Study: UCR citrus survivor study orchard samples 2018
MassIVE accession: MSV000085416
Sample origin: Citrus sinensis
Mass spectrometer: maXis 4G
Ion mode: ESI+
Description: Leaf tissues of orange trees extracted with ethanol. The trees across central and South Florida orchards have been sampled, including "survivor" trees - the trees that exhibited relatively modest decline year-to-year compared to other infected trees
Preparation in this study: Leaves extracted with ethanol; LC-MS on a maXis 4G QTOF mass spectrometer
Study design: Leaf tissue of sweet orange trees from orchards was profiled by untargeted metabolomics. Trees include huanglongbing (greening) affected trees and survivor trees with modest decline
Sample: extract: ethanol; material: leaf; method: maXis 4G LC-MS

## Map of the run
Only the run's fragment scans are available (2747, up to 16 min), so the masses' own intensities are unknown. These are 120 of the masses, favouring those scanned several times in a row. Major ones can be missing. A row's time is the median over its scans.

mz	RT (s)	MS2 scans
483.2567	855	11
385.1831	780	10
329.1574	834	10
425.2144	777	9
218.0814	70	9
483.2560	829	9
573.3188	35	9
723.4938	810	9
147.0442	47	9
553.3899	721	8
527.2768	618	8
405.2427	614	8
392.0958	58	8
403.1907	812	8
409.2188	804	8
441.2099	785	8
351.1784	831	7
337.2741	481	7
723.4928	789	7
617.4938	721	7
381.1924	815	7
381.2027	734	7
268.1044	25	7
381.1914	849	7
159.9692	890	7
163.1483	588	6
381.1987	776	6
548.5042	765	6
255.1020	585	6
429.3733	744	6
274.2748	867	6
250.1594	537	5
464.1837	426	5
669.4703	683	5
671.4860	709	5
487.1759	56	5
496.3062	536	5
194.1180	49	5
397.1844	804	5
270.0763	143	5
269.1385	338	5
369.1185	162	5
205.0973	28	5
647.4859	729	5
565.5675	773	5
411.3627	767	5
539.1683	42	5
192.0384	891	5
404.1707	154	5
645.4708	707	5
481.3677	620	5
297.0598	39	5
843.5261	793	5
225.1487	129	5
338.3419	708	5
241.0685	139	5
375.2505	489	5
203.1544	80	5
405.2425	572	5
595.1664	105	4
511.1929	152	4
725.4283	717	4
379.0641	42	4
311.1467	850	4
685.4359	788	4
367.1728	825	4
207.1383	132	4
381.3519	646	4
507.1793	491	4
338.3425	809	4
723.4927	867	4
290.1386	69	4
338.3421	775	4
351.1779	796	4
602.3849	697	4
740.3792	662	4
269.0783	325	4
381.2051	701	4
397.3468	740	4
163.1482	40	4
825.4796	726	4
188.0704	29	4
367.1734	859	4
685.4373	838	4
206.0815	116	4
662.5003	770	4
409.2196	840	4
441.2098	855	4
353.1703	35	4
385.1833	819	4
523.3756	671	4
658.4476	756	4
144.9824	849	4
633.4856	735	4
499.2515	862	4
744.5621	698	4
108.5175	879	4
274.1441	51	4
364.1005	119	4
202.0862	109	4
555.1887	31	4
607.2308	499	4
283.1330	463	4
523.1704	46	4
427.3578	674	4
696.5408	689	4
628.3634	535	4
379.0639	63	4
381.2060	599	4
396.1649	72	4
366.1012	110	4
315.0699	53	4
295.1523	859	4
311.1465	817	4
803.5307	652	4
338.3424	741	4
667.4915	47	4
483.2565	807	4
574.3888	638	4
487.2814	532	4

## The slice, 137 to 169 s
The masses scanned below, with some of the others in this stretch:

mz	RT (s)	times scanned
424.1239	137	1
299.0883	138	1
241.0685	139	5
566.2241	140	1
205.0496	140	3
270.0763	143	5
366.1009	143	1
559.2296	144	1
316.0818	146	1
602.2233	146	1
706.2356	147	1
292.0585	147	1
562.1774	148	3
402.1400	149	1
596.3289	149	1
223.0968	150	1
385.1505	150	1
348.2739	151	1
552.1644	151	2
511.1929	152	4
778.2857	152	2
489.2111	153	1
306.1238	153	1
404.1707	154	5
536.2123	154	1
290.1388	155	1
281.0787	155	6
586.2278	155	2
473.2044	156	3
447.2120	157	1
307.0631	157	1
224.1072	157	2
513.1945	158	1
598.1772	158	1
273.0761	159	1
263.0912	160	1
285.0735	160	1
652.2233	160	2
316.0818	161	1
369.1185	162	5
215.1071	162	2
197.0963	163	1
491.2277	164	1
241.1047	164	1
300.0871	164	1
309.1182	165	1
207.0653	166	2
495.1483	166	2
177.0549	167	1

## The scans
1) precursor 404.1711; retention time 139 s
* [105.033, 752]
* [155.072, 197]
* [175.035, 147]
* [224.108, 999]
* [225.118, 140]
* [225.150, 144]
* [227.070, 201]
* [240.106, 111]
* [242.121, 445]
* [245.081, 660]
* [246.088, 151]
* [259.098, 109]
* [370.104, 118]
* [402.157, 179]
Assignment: Tentative composition C21H26NO7+. (p = 0.84).
Peak formulas, by exact mass: 259.098: C18H13NO+•; 246.088: C14H14O4+•; 245.081: C14H13O4+; 227.070: C14H11O3+; 225.150: C16H19N+•; 224.108: C15H14NO+; 155.072: C11H9N+•; 105.033: C7H5O+
Structure candidates, most likely first: CC=C(C)C(=O)OC1c2c(ccc3ccc(=O)oc23)OC(C)(C)C1OC(C)=O as [M+NH4]+: 6%; Isosamidin, CC(=O)OC1C(OC(=O)C=C(C)C)c2c(ccc3ccc(=O)oc23)OC1(C)C as [M+NH4]+: 5%; Samidin, CC(=O)OC1c2c(ccc3ccc(=O)oc23)OC(C)(C)C1OC(=O)C=C(C)C as [M+NH4]+: 4%; O=C(NCCc1ccc(OC2OC(CO)C(O)C(O)C2O)cc1)c1ccccc1 as [M+H]+ (in silico): 3%; not listed: 82%

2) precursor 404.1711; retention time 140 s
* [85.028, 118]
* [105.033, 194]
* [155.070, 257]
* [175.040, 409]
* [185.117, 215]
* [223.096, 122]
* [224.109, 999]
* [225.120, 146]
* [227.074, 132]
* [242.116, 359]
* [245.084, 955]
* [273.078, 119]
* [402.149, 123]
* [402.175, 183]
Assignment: Tentative composition C21H26NO7+.

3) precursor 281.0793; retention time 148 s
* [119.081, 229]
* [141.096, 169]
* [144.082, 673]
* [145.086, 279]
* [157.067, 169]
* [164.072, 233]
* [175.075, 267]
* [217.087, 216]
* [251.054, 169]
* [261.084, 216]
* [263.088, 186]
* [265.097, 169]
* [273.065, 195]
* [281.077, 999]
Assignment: Tentative composition C15H14NaO4+. A better scan would help confirm this. Some main peaks are unassigned, so the spectrum may be mixed.

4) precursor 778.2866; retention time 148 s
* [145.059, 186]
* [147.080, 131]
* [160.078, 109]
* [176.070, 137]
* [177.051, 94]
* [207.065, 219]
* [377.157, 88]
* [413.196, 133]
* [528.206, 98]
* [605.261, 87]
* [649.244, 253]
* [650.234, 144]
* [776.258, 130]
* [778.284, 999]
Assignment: Mass differences fit C5H7NO3 to 649.244.

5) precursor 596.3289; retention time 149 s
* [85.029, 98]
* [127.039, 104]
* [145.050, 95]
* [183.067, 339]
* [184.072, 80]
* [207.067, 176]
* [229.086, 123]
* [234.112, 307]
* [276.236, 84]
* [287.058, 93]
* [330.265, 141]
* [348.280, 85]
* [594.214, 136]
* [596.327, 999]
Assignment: Tentative composition C27H50NO13+. A better scan would help confirm this. (p = 0.77).
Peak formulas, by exact mass: 596.327: C27H50NO13+ precursor; 348.280: C26H36+•; 330.265: C18H36NO4+; 234.112: C13H16NO3+; 229.086: C14H13O3+; 207.067: C14H9NO+•; 183.067: C12H9NO+•; 145.050: C6H9O4+; 127.039: C6H7O3+; 85.029: C4H5O2+

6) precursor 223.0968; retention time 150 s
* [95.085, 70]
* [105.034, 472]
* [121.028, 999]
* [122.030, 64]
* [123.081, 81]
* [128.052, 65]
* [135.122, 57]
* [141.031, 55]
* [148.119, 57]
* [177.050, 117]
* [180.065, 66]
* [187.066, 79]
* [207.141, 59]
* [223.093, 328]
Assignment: Likely formula C12H14O4 ([M+H]+, ion C12H15O4+). (p = 0.76).
Peak formulas, by exact mass: 123.081: C8H11O+; 121.028: C7H5O2+; 105.034: C7H5O+; 95.085: C7H11+

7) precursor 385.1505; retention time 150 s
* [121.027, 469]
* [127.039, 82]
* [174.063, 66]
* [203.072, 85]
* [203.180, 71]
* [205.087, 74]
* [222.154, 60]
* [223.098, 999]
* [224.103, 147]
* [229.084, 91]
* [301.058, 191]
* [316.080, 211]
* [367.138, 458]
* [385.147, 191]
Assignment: Ion formula C18H25O9+; adduct and structure open. A better scan would help confirm this.

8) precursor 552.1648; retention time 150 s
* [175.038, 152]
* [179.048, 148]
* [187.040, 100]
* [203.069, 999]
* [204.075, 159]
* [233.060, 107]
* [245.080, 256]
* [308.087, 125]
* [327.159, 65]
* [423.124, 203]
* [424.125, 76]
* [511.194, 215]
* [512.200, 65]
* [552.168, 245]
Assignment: Likely formula C24H29N3O10S ([M+H]+, ion C24H30N3O10S+). (p = 0.88). Likely class: Carboxylic acids and derivatives.
Peak formulas, by exact mass: 552.168: C24H30N3O10S+ precursor; 308.087: C13H14N3O6+; 203.069: C12H11O3+; 187.040: C11H7O3+; 175.038: C10H7O3+
Structure candidates for C24H29N3O10S [M+H]+, most likely first: CC1(C)Oc2ccc3ccc(=O)oc3c2C(SCC(NC(=O)CCC(N)C(=O)O)C(=O)NCC(=O)O)C1O (in silico): 16%; not listed: 84%

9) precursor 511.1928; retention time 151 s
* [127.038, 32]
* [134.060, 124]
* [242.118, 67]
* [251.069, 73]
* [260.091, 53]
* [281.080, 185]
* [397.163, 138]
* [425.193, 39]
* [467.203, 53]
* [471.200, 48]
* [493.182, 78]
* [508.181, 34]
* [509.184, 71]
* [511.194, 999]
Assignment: Tentative composition C26H32NaO9+. A better scan would help confirm this. (p = 0.82).
Peak formulas, by exact mass: 511.194: C26H32NaO9+ precursor; 493.182: C26H30NaO8+ (H2O lost); 467.203: C25H32NaO7+ (CO2 lost); 425.193: C23H30NaO6+ (C3H2O3 lost); 281.080: C17H13O4+; 251.069: C14H12NaO3+; 127.038: C6H7O3+
Structure candidates for C26H32O9 [M+Na]+, most likely first: Ichangin, CC(C)(O)C1CC(=O)C2(C)C(CCC3(C)C(c4ccoc4)OC(=O)C4OC432)C12COC(=O)CC2O: 21%; CC1(C)OC(=O)CC(O)C2(C)C1CC(=O)C1(C)C2C(O)CC2(C)C(c3ccoc3)OC(=O)C3OC321: 8%; not listed: 71%

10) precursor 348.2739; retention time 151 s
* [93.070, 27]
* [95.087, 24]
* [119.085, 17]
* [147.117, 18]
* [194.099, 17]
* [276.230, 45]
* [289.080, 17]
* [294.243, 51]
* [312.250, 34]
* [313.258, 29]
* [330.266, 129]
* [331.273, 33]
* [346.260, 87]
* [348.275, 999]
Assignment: Tentative composition C18H38NO5+. A better scan would help confirm this.

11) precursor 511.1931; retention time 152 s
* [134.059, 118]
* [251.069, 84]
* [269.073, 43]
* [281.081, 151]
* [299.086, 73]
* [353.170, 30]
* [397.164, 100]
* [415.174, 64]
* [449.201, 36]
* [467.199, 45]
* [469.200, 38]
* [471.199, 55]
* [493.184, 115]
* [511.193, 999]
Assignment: Tentative composition C26H32NaO9+. A better scan would help confirm this. (p = 0.82).
Peak formulas, by exact mass: 493.184: C26H30NaO8+ (H2O lost); 281.081: C17H13O4+; 251.069: C14H12NaO3+
Structure candidates for C26H32O9 [M+Na]+, most likely first: Ichangin, CC(C)(O)C1CC(=O)C2(C)C(CCC3(C)C(c4ccoc4)OC(=O)C4OC432)C12COC(=O)CC2O: 21%; CC1(C)OC(=O)CC(O)C2(C)C1CC(=O)C1(C)C2C(O)CC2(C)C(c3ccoc3)OC(=O)C3OC321: 8%; not listed: 71%

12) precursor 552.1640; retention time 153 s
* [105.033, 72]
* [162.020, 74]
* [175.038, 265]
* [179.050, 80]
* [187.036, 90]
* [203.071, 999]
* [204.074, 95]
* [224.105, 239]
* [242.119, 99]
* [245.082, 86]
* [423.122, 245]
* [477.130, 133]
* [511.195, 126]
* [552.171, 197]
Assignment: Tentative composition C24H30N3O10S+. (p = 0.72).
Peak formulas, by exact mass: 423.122: C19H23N2O7S+; 245.082: C14H13O4+; 242.119: C15H16NO2+; 224.105: C12H16O4+•; 203.071: C12H11O3+; 179.050: C13H7O+; 175.038: C10H7O3+; 105.033: C7H5O+
Structure candidates for C24H29N3O10S [M+H]+, most likely first: CC1(C)Oc2ccc3ccc(=O)oc3c2C(SCC(NC(=O)CCC(N)C(=O)O)C(=O)NCC(=O)O)C1O (in silico): 12%; not listed: 88%

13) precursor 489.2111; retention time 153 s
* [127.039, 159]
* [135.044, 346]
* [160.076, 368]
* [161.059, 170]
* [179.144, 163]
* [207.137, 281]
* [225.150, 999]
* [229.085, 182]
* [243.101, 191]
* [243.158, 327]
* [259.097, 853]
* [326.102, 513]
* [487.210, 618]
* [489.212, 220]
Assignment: Unassigned.

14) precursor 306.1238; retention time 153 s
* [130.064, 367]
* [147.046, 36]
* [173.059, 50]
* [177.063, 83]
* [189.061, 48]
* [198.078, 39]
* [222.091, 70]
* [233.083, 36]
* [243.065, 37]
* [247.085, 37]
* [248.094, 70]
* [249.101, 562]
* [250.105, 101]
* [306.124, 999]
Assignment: Likely formula C18H15N3O2 ([M+H]+, ion C18H16N3O2+). (p = 0.84).
Peak formulas, by exact mass: 306.124: C18H16N3O2+ precursor; 249.101: C16H13N2O+ (C2H3NO lost); 248.094: C16H12N2O+•; 222.091: C15H12NO+ (C3H4N2O lost); 173.059: C11H9O2+; 130.064: C9H8N+

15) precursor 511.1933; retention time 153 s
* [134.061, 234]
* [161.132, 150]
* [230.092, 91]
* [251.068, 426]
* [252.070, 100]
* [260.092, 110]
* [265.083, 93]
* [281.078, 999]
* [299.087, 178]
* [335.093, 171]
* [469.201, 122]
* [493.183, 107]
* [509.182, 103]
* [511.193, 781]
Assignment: Tentative composition C26H32NaO9+. (p = 0.64).
Peak formulas, by exact mass: 511.193: C26H32NaO9+ precursor; 493.183: C26H30NaO8+ (H2O lost); 299.087: C15H16NaO5+; 281.078: C15H14NaO4+; 265.083: C15H14NaO3+; 251.068: C14H12NaO3+; 161.132: C12H17+

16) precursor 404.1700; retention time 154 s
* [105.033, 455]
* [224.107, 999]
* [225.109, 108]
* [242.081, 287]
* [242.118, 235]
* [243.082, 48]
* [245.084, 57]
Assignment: Tentatively O=C(NCC(OC1OC(CO)C(O)C(O)C1O)c1ccccc1)c1ccccc1 or a related isomer (C21H25NO7, [M+H]+). (p = 0.68).
Peak formulas, by exact mass: 242.118: C15H16NO2+; 242.081: C14H12NO3+; 224.107: C15H14NO+; 105.033: C7H5O+

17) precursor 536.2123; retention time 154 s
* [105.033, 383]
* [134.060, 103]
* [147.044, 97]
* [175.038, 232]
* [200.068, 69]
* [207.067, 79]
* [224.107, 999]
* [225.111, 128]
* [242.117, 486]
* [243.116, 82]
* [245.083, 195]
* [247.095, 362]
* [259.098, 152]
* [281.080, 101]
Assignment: Tentative formulas, best first: C26H34NO11+ 0.82. Assuming C26H34NO11+: peaks explained: 281.080 C17H13O4+, 259.098 C15H15O4+, 247.095 C14H15O4+, 243.116 C19H15+, 242.117 C15H16NO2+, 224.107 C15H14NO+, 175.038 C10H7O3+, 147.044 C9H7O2+, 105.033 C7H5O+.

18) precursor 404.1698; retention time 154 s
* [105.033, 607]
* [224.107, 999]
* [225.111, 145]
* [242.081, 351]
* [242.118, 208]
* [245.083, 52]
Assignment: Tentatively O=C(NCC(OC1OC(CO)C(O)C(O)C1O)c1ccccc1)c1ccccc1 or a related isomer (C21H25NO7, [M+H]+). (p = 0.69).
Peak formulas, by exact mass: 242.118: C15H16NO2+; 242.081: C14H12NO3+; 224.107: C15H14NO+; 105.033: C7H5O+

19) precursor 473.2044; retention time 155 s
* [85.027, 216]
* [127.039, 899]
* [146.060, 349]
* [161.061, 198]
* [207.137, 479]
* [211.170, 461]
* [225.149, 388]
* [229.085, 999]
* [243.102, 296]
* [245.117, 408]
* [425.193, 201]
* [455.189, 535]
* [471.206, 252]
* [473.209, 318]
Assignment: Likely formula C22H32O11 ([M+H]+, ion C22H33O11+). (p = 0.90).
Peak formulas, by exact mass: 455.189: C22H31O10+ (H2O lost); 245.117: C15H17O3+; 243.102: C15H15O3+; 229.085: C14H13O3+; 225.149: C13H21O3+; 211.170: C13H23O2+; 207.137: C13H19O2+; 127.039: C6H7O3+

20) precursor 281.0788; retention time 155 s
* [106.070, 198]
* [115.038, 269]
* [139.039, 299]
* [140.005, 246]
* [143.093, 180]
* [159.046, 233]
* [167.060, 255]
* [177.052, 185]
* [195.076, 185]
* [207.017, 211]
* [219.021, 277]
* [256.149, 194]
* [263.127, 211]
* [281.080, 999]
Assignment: Tentative composition C15H14NaO4+. A better scan would help confirm this. Some main peaks are unassigned, so the spectrum may be mixed.

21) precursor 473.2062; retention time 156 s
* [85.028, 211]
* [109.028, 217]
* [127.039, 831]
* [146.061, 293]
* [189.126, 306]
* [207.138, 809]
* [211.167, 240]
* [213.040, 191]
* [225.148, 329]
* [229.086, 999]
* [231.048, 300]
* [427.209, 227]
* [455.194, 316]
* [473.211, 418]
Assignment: Mass differences fit H2O to 455.194. Small ions: 127.039 C6H7O3+, 85.028 C4H5O2+. Tentative formulas, best first: C20H33N4O7S+ 0.11.

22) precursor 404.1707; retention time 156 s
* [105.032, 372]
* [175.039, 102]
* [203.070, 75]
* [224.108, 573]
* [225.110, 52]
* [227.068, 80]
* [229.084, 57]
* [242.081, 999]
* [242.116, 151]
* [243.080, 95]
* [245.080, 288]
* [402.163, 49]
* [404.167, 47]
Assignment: Tentative composition C21H26NO7+. A better scan would help confirm this. (p = 0.80).
Peak formulas, by exact mass: 404.167: C21H26NO7+ precursor; 245.080: C14H13O4+; 243.080: C18H11O+; 242.116: C12H18O5+•; 242.081: C14H12NO3+; 224.108: C15H14NO+; 203.070: C12H11O3+; 175.039: C10H7O3+

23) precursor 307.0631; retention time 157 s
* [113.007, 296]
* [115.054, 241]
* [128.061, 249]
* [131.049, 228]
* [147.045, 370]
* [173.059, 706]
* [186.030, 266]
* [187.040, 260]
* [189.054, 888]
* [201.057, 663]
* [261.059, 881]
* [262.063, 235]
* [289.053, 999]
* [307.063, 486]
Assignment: Likely formula C15H14O5S ([M+H]+, ion C15H15O5S+). (p = 0.91).
Peak formulas, by exact mass: 307.063: C15H15O5S+ precursor; 289.053: C15H13O4S+ (H2O lost); 261.059: C14H13O3S+ (CH2O2 lost); 189.054: C11H9O3+; 187.040: C11H7O3+; 173.059: C11H9O2+; 131.049: C9H7O+; 128.061: C10H8+•; 115.054: C9H7+

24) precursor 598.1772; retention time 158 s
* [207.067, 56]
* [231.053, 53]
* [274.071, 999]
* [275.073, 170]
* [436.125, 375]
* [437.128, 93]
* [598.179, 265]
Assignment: Tentative composition C26H32NO15+. (p = 0.85).
Peak formulas, by exact mass: 598.179: C26H32NO15+ precursor; 436.125: C20H22NO10+; 274.071: C14H12NO5+

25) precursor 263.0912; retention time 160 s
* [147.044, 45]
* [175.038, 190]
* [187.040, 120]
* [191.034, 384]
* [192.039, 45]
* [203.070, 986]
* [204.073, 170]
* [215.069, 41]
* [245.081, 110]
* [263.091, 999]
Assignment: Ion formula C14H15O5+; adduct and structure open. (p = 1.00).
Peak formulas, by exact mass: 263.091: C14H15O5+ precursor; 245.081: C14H13O4+ (H2O lost); 215.069: C13H11O3+ (CH4O2 lost); 203.070: C12H11O3+ (C2H4O2 lost); 191.034: C10H7O4+ (C4H8O lost); 175.038: C10H7O3+ (C4H8O2 lost); 147.044: C9H7O2+

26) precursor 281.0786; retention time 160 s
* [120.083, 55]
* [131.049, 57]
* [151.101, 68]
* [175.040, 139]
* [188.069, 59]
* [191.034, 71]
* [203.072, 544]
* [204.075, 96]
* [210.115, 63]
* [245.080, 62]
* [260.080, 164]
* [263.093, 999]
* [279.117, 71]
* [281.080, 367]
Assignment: Tentative composition C15H14NaO4+. A better scan would help confirm this. Some main peaks are unassigned, so the spectrum may be mixed.

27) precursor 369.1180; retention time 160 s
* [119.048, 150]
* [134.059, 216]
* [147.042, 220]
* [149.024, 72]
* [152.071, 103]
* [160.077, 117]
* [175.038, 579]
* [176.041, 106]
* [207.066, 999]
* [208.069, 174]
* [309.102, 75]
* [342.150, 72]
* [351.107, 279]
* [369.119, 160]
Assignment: Likely formula C17H20O9 ([M+H]+, ion C17H21O9+). (p = 0.87).
Peak formulas, by exact mass: 369.119: C17H21O9+ precursor; 351.107: C17H19O8+ (H2O lost); 207.066: C11H11O4+; 175.038: C10H7O3+

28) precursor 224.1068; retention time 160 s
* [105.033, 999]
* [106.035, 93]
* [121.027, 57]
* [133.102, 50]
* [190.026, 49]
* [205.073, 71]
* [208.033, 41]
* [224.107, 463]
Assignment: Tentative composition C15H14NO+. (p = 0.58).
Peak formulas, by exact mass: 224.107: C15H14NO+ precursor; 105.033: C7H5O+

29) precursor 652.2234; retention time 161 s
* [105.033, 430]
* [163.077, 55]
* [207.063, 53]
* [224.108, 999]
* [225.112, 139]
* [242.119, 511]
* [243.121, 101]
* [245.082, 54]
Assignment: Tentative composition C30H38NO15+. (p = 0.57).
Peak formulas, by exact mass: 242.119: C15H16NO2+; 224.108: C15H14NO+; 105.033: C7H5O+

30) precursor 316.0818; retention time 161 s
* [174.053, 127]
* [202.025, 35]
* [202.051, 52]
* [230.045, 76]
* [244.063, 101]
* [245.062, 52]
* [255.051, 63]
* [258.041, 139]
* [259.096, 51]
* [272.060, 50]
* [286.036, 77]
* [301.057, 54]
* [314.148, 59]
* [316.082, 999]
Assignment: Tentative composition C16H14NO6+.

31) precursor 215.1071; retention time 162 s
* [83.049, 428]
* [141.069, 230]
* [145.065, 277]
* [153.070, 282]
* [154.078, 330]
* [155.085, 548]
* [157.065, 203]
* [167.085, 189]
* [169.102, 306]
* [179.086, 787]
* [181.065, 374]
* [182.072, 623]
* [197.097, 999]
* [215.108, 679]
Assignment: Likely formula C14H14O2 ([M+H]+, ion C14H15O2+). (p = 0.88).
Peak formulas, by exact mass: 215.108: C14H15O2+ precursor; 182.072: C13H10O+•; 181.065: C13H9O+; 179.086: C14H11+ (2 H2O lost); 169.102: C13H13+ (CH2O2 lost); 167.085: C13H11+ (CH4O2 lost); 157.065: C11H9O+ (C3H6O lost); 155.085: C12H11+ (C2H4O2 lost); 154.078: C12H10+•; 153.070: C12H9+ (C2H6O2 lost); 145.065: C10H9O+ (C4H6O lost); 141.069: C11H9+ (C3H6O2 lost); 83.049: C5H7O+

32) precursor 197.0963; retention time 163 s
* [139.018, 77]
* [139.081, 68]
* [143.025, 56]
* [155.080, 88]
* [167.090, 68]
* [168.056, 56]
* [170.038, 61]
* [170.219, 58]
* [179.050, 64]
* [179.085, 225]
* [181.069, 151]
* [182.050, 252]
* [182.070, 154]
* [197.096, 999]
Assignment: Elutes with scan 31, and the two masses fit one molecule, C14H14O2, as [M+H]+ there and [M+H-H2O]+ here. The ion is then C14H13O+.

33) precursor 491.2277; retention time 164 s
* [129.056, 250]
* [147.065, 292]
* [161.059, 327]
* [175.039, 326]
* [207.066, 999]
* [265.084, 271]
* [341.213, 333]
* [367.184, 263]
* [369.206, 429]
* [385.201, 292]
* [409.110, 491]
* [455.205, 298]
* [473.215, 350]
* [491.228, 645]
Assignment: Ion formula C26H35O9+; adduct and structure open. (p = 0.98).
Peak formulas, by exact mass: 491.228: C26H35O9+ precursor; 473.215: C26H33O8+ (H2O lost); 455.205: C26H31O7+ (2 H2O lost); 385.201: C23H29O5+; 369.206: C23H29O4+; 207.066: C11H11O4+; 175.039: C10H7O3+; 161.059: C10H9O2+; 147.065: C6H11O4+
Structure candidates for C26H34O9 [M+H]+, most likely first: Deacetylnomilinic acid, CC(C)(O)C1CC(=O)C2(C)C(CCC3(C)C(c4ccoc4)OC(=O)C4OC432)C1(C)C(O)CC(=O)O: 17%; not listed: 83%

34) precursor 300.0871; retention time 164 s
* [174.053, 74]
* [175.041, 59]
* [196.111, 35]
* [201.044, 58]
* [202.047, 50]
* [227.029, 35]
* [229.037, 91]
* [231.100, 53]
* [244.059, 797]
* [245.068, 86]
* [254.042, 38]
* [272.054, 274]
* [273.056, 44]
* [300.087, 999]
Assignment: Likely formula C16H13NO5 ([M+H]+, ion C16H14NO5+). (p = 0.90).
Peak formulas, by exact mass: 300.087: C16H14NO5+ precursor; 272.054: C14H10NO5+ (C2H4 lost); 245.068: C13H11NO4+•; 244.059: C13H10NO4+ (C3H4O lost); 229.037: C12H7NO4+•

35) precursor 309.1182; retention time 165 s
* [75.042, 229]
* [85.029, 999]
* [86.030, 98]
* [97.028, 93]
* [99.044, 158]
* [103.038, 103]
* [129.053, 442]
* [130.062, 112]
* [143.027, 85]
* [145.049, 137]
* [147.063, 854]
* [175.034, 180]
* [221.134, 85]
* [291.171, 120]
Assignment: Ion formula C12H21O9+; adduct and structure open. Some main peaks are unassigned, so the spectrum may be mixed.

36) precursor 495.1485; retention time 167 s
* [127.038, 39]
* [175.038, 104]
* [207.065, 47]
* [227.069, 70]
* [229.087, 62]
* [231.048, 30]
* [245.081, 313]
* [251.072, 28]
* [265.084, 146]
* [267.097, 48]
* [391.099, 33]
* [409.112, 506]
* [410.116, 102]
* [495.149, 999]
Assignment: Tentatively COc1cc(C=CC(=O)OCC2OC(OC(C)(C)C(=O)O)C(O)C(O)C2O)cc(OC)c1O or a related isomer (C21H28O12, [M+Na]+). (p = 0.69).
Peak formulas, by exact mass: 495.149: C21H28NaO12+ precursor; 391.099: C17H20NaO9+; 265.084: C15H14NaO3+; 245.081: C14H13O4+; 231.048: C7H12NaO7+; 227.069: C14H11O3+; 207.065: C11H11O4+; 175.038: C10H7O3+; 127.038: C6H7O3+

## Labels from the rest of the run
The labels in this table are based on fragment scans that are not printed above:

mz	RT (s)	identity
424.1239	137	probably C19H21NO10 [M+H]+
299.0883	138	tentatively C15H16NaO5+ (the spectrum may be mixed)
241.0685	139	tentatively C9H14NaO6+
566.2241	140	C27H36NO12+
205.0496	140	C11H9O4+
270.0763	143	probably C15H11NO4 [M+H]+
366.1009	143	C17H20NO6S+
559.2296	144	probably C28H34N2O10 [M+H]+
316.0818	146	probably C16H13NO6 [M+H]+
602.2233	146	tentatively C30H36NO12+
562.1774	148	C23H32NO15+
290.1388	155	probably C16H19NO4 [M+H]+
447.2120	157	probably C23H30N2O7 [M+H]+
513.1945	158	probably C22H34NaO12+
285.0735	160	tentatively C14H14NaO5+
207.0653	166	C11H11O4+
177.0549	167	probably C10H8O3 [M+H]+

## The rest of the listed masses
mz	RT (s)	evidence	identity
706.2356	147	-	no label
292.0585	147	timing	probably [M+Na]+ of the molecule that gives 270.0763 (C15H11NO4)
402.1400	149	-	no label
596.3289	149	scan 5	tentatively C27H50NO13+
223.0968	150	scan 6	probably C12H14O4 [M+H]+
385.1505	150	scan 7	probably C18H25O9+
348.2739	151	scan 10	tentatively C18H38NO5+
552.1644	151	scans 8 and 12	probably C24H29N3O10S [M+H]+
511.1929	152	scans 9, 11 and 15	tentatively C26H32NaO9+
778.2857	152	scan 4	no label
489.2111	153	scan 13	no label
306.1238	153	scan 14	probably C18H15N3O2 [M+H]+
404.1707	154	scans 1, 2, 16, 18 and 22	tentatively O=C(NCC(OC1OC(CO)C(O)C(O)C1O)c1ccccc1)c1ccccc1 or an isomer, C21H25NO7 [M+H]+
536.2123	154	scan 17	no label
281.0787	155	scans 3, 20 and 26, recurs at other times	tentatively C15H14NaO4+ (the spectrum may be mixed) (perhaps background, or a peak's tail)
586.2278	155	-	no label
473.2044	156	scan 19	probably C22H32O11 [M+H]+
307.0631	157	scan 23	probably C15H14O5S [M+H]+
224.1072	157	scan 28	tentatively C15H14NO+
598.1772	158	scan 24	tentatively C26H32NO15+
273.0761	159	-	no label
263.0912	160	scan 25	C14H15O5+
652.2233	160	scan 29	tentatively C30H38NO15+
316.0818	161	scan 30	tentatively C16H14NO6+
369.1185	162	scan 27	probably C17H20O9 [M+H]+
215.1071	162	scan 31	probably C14H14O2 [M+H]+
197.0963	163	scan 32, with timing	probably [M+H-H2O]+ of the molecule that gives 215.1071 (C14H14O2)
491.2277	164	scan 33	C26H35O9+
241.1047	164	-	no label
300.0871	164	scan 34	probably C16H13NO5 [M+H]+
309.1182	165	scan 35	probably C12H21O9+ (the spectrum may be mixed)
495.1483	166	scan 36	tentatively COc1cc(C=CC(=O)OCC2OC(OC(C)(C)C(=O)O)C(O)C(O)C2O)cc(OC)c1O or an isomer, C21H28O12 [M+Na]+

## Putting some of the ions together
- At 143 s, 2 masses probably come from one molecule, C15H11NO4: 270.0763 [M+H]+ and 292.0585 [M+Na]+.
- At 162 s, 2 masses probably come from one molecule, C14H14O2: 215.1071 [M+H]+ and 197.0963 [M+H-H2O]+.